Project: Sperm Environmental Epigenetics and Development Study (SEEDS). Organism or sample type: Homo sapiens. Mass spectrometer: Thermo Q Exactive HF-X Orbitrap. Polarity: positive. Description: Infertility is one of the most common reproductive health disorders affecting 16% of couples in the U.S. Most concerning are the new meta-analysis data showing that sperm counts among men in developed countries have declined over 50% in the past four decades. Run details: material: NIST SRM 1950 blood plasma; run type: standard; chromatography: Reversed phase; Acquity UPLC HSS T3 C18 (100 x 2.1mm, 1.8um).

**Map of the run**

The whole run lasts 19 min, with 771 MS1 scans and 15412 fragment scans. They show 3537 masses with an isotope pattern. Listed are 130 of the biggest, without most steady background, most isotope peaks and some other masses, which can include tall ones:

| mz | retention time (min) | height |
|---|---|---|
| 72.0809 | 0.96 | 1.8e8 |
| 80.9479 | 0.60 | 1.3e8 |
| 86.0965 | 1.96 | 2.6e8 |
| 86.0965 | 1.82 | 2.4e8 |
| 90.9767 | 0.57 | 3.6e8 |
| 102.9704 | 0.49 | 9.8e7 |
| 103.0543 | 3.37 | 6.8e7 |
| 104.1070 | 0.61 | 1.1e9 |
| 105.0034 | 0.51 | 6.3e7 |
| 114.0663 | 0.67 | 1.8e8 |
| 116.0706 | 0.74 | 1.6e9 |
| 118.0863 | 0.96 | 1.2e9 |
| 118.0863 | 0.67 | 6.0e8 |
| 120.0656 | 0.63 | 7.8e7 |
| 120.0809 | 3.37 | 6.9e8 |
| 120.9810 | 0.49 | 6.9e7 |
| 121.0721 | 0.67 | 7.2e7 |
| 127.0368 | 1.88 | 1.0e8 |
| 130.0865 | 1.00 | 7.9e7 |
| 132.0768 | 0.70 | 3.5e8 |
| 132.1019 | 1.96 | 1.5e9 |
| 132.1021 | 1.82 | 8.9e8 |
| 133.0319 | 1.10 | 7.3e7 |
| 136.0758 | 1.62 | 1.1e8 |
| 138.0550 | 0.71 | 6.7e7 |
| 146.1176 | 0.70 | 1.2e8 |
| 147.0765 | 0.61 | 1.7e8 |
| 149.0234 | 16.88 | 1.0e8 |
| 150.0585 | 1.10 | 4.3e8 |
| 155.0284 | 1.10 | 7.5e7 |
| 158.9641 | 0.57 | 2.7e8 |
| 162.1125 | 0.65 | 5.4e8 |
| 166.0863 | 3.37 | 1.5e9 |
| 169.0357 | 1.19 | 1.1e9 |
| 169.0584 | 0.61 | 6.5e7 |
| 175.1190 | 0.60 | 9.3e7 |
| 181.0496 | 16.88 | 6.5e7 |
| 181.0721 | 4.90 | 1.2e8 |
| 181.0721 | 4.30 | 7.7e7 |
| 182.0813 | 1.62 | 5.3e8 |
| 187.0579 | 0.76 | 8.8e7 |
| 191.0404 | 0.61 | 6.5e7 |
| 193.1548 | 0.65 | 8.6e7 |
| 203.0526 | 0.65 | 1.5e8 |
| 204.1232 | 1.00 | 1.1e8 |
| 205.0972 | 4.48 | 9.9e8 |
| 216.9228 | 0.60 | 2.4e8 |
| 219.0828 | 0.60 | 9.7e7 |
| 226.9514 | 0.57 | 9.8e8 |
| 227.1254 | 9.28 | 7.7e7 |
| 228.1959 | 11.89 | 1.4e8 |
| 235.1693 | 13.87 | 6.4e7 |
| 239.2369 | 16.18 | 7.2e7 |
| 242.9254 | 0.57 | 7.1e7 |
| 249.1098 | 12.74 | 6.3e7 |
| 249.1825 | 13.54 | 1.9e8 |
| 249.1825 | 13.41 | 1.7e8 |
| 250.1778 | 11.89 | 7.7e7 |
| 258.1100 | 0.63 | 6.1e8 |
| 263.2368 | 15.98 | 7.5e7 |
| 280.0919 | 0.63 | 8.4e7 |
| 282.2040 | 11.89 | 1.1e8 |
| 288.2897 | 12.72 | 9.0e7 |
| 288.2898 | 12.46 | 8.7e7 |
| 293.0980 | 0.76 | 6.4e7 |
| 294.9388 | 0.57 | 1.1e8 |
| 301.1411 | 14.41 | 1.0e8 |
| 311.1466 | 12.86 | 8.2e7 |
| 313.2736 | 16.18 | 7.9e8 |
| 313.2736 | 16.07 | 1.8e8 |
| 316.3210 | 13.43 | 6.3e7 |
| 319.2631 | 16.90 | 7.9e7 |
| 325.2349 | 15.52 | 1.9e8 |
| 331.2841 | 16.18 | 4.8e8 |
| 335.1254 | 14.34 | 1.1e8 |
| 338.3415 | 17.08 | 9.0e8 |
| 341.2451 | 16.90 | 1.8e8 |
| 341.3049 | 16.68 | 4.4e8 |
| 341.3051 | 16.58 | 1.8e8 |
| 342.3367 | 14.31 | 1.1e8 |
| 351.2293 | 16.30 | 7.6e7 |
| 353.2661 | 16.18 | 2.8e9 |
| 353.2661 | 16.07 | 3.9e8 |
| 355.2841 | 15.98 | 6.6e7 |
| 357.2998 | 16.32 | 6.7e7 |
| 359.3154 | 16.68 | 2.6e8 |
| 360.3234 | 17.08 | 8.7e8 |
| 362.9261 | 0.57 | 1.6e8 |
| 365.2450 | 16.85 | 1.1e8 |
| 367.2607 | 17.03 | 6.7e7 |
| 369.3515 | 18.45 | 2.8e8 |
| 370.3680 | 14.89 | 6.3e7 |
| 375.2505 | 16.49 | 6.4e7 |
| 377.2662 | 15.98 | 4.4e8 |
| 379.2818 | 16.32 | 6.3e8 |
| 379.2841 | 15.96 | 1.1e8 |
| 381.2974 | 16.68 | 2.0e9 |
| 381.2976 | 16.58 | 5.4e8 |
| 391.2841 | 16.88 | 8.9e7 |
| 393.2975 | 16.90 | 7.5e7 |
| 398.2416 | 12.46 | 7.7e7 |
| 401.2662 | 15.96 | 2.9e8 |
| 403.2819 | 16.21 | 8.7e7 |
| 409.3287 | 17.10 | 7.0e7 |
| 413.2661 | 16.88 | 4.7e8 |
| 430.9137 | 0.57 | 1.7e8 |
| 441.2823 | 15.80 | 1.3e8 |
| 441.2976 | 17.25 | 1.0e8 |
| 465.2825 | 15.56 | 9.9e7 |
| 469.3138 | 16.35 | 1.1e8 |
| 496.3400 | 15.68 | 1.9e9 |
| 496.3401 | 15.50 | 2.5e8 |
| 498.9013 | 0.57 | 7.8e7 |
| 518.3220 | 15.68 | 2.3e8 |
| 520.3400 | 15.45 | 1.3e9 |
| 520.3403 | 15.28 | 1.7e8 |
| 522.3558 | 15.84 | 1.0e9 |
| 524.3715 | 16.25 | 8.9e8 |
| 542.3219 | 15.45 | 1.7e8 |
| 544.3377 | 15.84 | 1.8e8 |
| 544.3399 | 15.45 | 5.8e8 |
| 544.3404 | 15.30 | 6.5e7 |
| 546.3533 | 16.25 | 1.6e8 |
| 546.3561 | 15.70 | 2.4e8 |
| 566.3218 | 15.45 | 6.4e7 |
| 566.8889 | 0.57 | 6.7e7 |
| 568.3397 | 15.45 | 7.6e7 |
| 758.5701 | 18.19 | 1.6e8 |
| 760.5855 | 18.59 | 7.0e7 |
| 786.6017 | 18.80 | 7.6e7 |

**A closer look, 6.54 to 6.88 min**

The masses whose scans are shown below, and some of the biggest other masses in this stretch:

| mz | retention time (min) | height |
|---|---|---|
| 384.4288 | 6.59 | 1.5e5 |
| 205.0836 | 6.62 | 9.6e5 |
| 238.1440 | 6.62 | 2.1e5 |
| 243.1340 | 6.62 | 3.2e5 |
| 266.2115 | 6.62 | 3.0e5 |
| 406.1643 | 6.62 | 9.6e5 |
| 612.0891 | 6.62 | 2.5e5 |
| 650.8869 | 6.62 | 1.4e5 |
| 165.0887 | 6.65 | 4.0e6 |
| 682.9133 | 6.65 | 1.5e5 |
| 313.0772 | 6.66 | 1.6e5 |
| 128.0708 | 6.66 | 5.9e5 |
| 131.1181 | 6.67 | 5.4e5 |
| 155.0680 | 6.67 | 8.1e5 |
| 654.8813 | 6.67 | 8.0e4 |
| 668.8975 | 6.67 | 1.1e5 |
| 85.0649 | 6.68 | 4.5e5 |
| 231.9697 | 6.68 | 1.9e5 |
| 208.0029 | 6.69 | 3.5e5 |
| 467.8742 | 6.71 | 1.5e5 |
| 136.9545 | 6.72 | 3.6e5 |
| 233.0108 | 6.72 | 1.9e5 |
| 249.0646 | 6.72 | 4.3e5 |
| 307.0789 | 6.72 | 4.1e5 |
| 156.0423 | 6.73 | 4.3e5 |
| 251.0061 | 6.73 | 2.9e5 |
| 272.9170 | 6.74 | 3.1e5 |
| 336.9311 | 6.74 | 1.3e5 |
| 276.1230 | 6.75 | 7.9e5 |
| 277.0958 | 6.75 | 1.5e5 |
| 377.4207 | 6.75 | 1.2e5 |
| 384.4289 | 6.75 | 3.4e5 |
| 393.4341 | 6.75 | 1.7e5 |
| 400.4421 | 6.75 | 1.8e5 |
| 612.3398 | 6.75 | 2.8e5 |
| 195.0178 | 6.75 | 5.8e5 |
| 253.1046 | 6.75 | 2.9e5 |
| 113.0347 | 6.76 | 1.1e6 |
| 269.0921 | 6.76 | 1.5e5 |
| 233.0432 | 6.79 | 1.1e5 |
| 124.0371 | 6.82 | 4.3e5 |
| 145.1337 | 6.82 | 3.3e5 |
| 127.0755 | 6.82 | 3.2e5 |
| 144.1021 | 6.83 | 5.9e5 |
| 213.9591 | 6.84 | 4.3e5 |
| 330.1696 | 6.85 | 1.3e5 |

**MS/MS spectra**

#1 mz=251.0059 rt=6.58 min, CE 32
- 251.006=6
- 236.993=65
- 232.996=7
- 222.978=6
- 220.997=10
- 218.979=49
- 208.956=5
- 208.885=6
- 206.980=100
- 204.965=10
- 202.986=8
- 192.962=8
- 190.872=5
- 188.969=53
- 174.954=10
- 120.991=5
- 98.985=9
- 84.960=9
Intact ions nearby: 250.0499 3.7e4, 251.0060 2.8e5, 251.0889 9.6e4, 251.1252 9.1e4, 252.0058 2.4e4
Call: Reads as inorganic or metal-containing ion.

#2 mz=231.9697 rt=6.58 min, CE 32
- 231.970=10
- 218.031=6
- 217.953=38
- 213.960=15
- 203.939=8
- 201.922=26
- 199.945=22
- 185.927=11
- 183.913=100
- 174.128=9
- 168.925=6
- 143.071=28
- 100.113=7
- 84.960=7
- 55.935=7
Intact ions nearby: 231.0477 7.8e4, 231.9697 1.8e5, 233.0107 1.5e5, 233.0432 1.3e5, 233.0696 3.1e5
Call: Reads as inorganic or metal-containing ion.

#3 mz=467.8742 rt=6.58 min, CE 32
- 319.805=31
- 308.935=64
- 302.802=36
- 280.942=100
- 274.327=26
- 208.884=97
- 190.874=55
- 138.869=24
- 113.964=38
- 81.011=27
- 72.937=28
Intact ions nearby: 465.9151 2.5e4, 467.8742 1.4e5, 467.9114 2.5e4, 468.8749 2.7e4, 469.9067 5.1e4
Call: Reads as inorganic or metal-containing ion.

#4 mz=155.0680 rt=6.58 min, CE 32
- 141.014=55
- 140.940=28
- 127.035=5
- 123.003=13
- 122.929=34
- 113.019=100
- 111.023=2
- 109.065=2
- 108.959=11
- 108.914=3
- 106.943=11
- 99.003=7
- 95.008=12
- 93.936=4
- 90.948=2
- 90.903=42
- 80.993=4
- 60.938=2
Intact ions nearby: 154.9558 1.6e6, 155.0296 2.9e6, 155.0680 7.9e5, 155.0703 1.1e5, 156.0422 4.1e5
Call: Ion formula probably C6H12NaO3+. This spectrum alone may not be enough to confirm it. Some main peaks are unassigned, so the spectrum may be mixed. The spectrum may be mixed.

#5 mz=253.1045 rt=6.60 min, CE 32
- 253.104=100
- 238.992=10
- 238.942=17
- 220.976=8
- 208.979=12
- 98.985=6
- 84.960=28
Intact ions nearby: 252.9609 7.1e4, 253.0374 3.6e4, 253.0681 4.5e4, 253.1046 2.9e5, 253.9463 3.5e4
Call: Reads as inorganic or metal-containing ion.

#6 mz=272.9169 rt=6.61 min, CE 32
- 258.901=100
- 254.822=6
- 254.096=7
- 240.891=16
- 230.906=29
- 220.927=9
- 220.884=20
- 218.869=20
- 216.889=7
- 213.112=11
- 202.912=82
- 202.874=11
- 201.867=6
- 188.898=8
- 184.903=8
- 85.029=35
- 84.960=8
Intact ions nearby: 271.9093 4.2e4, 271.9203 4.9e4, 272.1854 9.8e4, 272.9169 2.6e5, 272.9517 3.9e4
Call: Reads as inorganic or metal-containing ion.

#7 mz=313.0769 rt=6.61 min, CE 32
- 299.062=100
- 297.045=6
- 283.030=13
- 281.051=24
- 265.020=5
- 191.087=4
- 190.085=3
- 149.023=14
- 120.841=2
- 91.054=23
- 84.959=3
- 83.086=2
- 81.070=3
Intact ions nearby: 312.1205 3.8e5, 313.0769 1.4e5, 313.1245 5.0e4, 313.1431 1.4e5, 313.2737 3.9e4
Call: Small ions: 91.054 C7H7+. No formula scored well. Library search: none. The spectrum may be mixed.

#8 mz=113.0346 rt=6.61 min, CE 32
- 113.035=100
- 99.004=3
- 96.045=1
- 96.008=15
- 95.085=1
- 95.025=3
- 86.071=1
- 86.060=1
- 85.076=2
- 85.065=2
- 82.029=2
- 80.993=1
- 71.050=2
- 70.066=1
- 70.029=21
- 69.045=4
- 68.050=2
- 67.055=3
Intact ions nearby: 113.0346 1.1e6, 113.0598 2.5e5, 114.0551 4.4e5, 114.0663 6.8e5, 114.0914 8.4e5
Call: [M+H]+ of C4H4N2O2; best candidate, uncertain: Uracil, O=c1cc[nH]c(=O)[nH]1. The spectrum may be mixed.
Peaks: m/z 69.045 C3H5N2+ (loss of CO2) | m/z 70.029 C3H4NO+ (loss of HNCO) | m/z 95.025 C4H3N2O+ (loss of H2O) | m/z 96.008 C4H2NO2+ (loss of NH3) | m/z 113.035 C4H5N2O2+ precursor
Possible structures for C4H4N2O2 [M+H]+ (probability): Uracil, O=c1cc[nH]c(=O)[nH]1 (66%) | something else (34%)

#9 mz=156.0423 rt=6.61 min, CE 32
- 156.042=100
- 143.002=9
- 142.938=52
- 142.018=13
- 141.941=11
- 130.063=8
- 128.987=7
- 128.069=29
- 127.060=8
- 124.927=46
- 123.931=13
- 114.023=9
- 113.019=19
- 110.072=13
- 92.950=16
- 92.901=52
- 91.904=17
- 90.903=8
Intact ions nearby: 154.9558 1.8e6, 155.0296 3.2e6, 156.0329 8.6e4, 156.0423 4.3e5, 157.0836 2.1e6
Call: No formula scored well. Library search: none. The spectrum may be mixed.

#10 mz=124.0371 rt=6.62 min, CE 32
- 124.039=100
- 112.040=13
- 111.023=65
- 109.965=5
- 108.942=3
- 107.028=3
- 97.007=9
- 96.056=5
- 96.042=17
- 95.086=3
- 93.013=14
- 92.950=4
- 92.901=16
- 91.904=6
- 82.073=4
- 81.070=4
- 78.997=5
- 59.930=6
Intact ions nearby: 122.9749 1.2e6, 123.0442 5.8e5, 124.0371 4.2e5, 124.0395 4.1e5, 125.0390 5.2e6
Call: No formula scored well. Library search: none. The spectrum may be mixed.

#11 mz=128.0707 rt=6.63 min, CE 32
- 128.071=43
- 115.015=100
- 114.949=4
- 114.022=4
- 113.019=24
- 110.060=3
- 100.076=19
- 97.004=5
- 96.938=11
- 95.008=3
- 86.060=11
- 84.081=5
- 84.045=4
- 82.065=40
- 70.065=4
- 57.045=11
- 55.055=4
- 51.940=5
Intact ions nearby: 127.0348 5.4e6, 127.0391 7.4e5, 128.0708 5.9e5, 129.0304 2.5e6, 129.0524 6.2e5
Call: Ion formula C6H10NO2+; adduct and structure open. The spectrum may be mixed.

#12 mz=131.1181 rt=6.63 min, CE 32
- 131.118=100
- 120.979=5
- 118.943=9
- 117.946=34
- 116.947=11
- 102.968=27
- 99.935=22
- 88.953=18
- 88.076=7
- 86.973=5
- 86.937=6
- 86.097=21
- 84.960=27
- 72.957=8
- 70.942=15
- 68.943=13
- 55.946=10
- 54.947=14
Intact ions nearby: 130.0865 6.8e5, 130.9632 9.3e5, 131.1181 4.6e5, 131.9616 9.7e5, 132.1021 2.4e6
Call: Reads as inorganic or metal-containing ion. The spectrum may be mixed.

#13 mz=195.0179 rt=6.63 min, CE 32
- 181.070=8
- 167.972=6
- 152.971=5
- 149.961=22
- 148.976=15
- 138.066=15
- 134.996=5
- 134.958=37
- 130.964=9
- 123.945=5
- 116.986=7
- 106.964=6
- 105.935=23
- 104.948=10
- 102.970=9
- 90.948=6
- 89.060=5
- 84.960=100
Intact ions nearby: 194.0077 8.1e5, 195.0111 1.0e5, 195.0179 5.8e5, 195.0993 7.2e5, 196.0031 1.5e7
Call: Reads as inorganic or metal-containing ion. The spectrum may be mixed.

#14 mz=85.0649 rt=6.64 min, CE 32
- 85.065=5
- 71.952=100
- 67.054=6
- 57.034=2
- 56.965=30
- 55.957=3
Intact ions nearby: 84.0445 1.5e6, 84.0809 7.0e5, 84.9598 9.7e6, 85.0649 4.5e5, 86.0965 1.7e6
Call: Ion formula probably C5H9O+. This spectrum alone may not be enough to confirm it. The spectrum may be mixed.

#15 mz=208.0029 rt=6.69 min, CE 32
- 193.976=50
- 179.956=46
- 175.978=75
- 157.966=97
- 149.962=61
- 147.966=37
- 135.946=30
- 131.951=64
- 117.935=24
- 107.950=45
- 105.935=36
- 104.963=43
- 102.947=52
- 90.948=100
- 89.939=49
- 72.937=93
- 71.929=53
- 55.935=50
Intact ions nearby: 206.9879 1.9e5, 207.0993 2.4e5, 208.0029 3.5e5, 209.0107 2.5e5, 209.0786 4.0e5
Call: Reads as inorganic or metal-containing ion.

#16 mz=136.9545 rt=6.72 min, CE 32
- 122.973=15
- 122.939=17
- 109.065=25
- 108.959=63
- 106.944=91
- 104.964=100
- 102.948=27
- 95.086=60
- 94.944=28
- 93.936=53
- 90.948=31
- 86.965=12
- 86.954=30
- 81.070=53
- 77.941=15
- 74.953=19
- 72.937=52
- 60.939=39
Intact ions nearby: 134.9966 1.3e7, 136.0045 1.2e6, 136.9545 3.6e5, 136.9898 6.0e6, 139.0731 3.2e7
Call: Reads as inorganic or metal-containing ion. The spectrum may be mixed.

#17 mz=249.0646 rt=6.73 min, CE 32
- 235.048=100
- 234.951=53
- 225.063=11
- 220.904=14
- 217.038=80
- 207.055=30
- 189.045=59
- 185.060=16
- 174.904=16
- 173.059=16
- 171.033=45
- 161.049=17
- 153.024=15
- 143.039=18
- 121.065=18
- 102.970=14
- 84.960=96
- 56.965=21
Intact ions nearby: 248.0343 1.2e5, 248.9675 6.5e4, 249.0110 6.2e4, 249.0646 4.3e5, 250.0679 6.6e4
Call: Reads as calcium adduct ion (CaC8H17O6+).

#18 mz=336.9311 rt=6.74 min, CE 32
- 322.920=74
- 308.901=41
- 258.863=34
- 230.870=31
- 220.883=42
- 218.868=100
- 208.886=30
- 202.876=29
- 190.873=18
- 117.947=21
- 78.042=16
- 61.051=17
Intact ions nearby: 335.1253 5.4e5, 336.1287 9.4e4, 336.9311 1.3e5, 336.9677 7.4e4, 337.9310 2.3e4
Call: Reads as inorganic or metal-containing ion.

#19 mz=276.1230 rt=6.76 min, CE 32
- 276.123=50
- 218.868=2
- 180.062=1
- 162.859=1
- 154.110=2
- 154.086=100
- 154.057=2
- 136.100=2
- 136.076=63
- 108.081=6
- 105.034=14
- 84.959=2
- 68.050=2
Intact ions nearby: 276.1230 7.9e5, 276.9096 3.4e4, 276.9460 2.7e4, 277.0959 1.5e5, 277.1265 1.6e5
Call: C15H18NO4+; most likely C15H17NO4 as [M+H]+. No structure assigned. Class: Benzene and substituted derivatives.
Peaks: m/z 105.034 C7H5O+ | m/z 108.081 C7H10N+ | m/z 136.076 C8H10NO+ | m/z 154.086 C8H12NO2+ | m/z 276.123 C15H18NO4+ precursor
Possible structures for C15H17NO4 [M+H]+ (probability): 3-benzoyloxy-8-azabicyclo[3.2.1]octane-2-carboxylic acid, O=C(OC1CC2CCC(N2)C1C(=O)O)c1ccccc1 (44%) | something else (56%)

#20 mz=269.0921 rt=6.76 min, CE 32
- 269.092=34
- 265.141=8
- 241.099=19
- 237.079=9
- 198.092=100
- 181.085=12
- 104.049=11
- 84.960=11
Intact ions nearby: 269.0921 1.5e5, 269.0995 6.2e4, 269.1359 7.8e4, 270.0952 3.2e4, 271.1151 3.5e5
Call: [M+H]+ of C15H12N2O3, probably 5-(4-Hydroxyphenyl)-5-phenylhydantoin, O=C1NC(=O)C(c2ccccc2)(c2ccc(O)cc2)N1.
Peaks: m/z 104.049 C7H6N+ | m/z 198.092 C13H12NO+ (loss of C2HNO2) | m/z 269.092 C15H13N2O3+ precursor
Possible structures for C15H12N2O3 [M+H]+ (probability): 5-(4-Hydroxyphenyl)-5-phenylhydantoin, O=C1NC(=O)C(c2ccccc2)(c2ccc(O)cc2)N1 (83%) | 3'-HPPH, O=C1NC(=O)C(c2ccccc2)(c2cccc(O)c2)N1 (7%) | something else (10%)

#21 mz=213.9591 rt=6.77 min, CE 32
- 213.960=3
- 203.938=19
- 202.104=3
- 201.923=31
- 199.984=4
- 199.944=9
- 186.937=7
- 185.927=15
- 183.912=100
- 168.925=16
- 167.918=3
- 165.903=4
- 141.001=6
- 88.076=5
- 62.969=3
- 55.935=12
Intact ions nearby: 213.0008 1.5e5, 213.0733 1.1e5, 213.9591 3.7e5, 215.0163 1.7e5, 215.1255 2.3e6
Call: Reads as inorganic or metal-containing ion.

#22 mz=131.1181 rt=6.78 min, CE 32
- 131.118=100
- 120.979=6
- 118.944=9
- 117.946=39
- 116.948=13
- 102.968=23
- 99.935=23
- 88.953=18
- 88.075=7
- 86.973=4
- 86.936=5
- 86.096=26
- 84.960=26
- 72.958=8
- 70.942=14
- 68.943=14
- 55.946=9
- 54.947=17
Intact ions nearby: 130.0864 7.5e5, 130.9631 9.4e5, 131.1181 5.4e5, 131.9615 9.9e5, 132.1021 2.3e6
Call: Reads as inorganic or metal-containing ion. The spectrum may be mixed.

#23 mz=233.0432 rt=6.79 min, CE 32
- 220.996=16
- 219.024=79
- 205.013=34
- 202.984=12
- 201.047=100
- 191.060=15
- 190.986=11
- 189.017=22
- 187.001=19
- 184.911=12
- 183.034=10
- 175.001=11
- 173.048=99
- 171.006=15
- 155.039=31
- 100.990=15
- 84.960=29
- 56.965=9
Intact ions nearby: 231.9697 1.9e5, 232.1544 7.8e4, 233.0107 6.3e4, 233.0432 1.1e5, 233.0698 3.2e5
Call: Losses from the precursor: C2H4 to 205.013. No formula scored well. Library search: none. The spectrum may be mixed.

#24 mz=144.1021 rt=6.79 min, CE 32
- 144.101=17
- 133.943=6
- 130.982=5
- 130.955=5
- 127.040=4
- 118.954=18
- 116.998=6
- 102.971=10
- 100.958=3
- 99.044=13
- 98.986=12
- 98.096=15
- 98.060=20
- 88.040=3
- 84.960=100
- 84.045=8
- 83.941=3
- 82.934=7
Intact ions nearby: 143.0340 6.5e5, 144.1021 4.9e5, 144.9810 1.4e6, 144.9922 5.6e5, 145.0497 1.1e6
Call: Ion formula C7H14NO2+; adduct and structure open. Some main peaks are unassigned, so the spectrum may be mixed. The spectrum may be mixed.

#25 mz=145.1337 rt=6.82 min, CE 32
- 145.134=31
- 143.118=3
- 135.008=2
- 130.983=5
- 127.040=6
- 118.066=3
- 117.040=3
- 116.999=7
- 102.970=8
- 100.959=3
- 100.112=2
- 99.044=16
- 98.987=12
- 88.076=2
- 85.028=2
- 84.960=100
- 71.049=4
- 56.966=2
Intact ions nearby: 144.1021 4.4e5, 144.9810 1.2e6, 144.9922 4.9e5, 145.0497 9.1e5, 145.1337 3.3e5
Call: Ion formula probably C7H17N2O+. Some main peaks are unassigned, so the spectrum may be mixed. The spectrum may be mixed.

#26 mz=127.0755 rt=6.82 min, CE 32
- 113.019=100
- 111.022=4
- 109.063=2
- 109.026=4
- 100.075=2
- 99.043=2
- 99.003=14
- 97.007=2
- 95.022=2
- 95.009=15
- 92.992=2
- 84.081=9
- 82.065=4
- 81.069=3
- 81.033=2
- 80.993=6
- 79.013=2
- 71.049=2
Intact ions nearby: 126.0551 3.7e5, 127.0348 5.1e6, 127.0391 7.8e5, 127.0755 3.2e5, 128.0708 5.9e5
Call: Ion formula probably C7H11O2+. This ion alone may not settle the call. Some main peaks are unassigned, so the spectrum may be mixed. The spectrum may be mixed.

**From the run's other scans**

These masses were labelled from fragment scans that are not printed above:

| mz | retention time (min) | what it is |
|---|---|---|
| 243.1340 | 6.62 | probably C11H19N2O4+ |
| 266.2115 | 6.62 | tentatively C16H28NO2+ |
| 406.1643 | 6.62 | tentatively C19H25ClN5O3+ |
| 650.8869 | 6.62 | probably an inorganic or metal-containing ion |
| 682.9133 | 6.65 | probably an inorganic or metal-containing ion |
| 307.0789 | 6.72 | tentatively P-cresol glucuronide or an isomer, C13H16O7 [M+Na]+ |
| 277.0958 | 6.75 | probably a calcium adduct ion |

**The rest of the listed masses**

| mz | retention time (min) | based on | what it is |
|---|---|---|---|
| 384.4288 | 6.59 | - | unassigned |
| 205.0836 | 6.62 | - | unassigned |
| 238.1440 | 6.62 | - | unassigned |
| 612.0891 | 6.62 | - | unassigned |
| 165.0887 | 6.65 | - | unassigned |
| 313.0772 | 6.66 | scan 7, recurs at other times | unassigned (perhaps background, or a peak's tail) |
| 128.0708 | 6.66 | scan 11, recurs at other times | probably C6H10NO2+ (the spectrum may be mixed) (perhaps background, or a peak's tail) |
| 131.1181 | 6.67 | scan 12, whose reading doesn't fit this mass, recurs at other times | unassigned (perhaps background, or a peak's tail) |
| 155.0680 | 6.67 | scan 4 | tentatively C6H12NaO3+ (the spectrum may be mixed) |
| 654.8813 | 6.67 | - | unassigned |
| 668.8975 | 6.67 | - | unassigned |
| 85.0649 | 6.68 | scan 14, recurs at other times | tentatively C5H9O+ (the spectrum may be mixed) (perhaps background, or a peak's tail) |
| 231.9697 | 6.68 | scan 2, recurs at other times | probably an inorganic or metal-containing ion (perhaps background, or a peak's tail) |
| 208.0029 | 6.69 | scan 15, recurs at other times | probably an inorganic or metal-containing ion (perhaps background, or a peak's tail) |
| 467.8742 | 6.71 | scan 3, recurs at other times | probably an inorganic or metal-containing ion (perhaps background, or a peak's tail) |
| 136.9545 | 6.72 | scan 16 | probably an inorganic or metal-containing ion |
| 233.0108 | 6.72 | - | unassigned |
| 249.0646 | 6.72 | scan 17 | probably a calcium adduct ion |
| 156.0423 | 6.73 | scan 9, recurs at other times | unassigned (perhaps background, or a peak's tail) |
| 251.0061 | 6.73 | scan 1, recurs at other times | probably an inorganic or metal-containing ion (perhaps background, or a peak's tail) |
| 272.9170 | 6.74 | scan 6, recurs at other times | probably an inorganic or metal-containing ion (perhaps background, or a peak's tail) |
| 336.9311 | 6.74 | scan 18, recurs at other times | probably an inorganic or metal-containing ion (perhaps background, or a peak's tail) |
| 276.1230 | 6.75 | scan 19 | probably C15H17NO4 [M+H]+ |
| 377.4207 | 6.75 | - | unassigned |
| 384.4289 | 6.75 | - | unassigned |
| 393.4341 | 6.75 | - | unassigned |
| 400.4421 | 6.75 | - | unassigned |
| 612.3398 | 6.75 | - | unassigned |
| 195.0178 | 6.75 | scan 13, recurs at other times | probably an inorganic or metal-containing ion (perhaps background, or a peak's tail) |
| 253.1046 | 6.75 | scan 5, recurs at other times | probably an inorganic or metal-containing ion (perhaps background, or a peak's tail) |
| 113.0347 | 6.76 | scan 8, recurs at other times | tentatively Uracil, C4H4N2O2 [M+H]+ (the spectrum may be mixed) (perhaps background, or a peak's tail) |
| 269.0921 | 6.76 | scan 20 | likely 5-(4-Hydroxyphenyl)-5-phenylhydantoin, C15H12N2O3 [M+H]+ |
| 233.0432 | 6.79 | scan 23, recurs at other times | unassigned (perhaps background, or a peak's tail) |
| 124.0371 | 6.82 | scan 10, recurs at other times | unassigned (perhaps background, or a peak's tail) |
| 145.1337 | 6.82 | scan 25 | tentatively C7H17N2O+ (the spectrum may be mixed) |
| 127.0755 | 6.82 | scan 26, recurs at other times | tentatively C7H11O2+ (the spectrum may be mixed) (perhaps background, or a peak's tail) |
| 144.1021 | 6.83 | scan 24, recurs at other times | probably C7H14NO2+ (the spectrum may be mixed) (perhaps background, or a peak's tail) |
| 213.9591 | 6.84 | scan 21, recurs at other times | probably an inorganic or metal-containing ion (perhaps background, or a peak's tail) |
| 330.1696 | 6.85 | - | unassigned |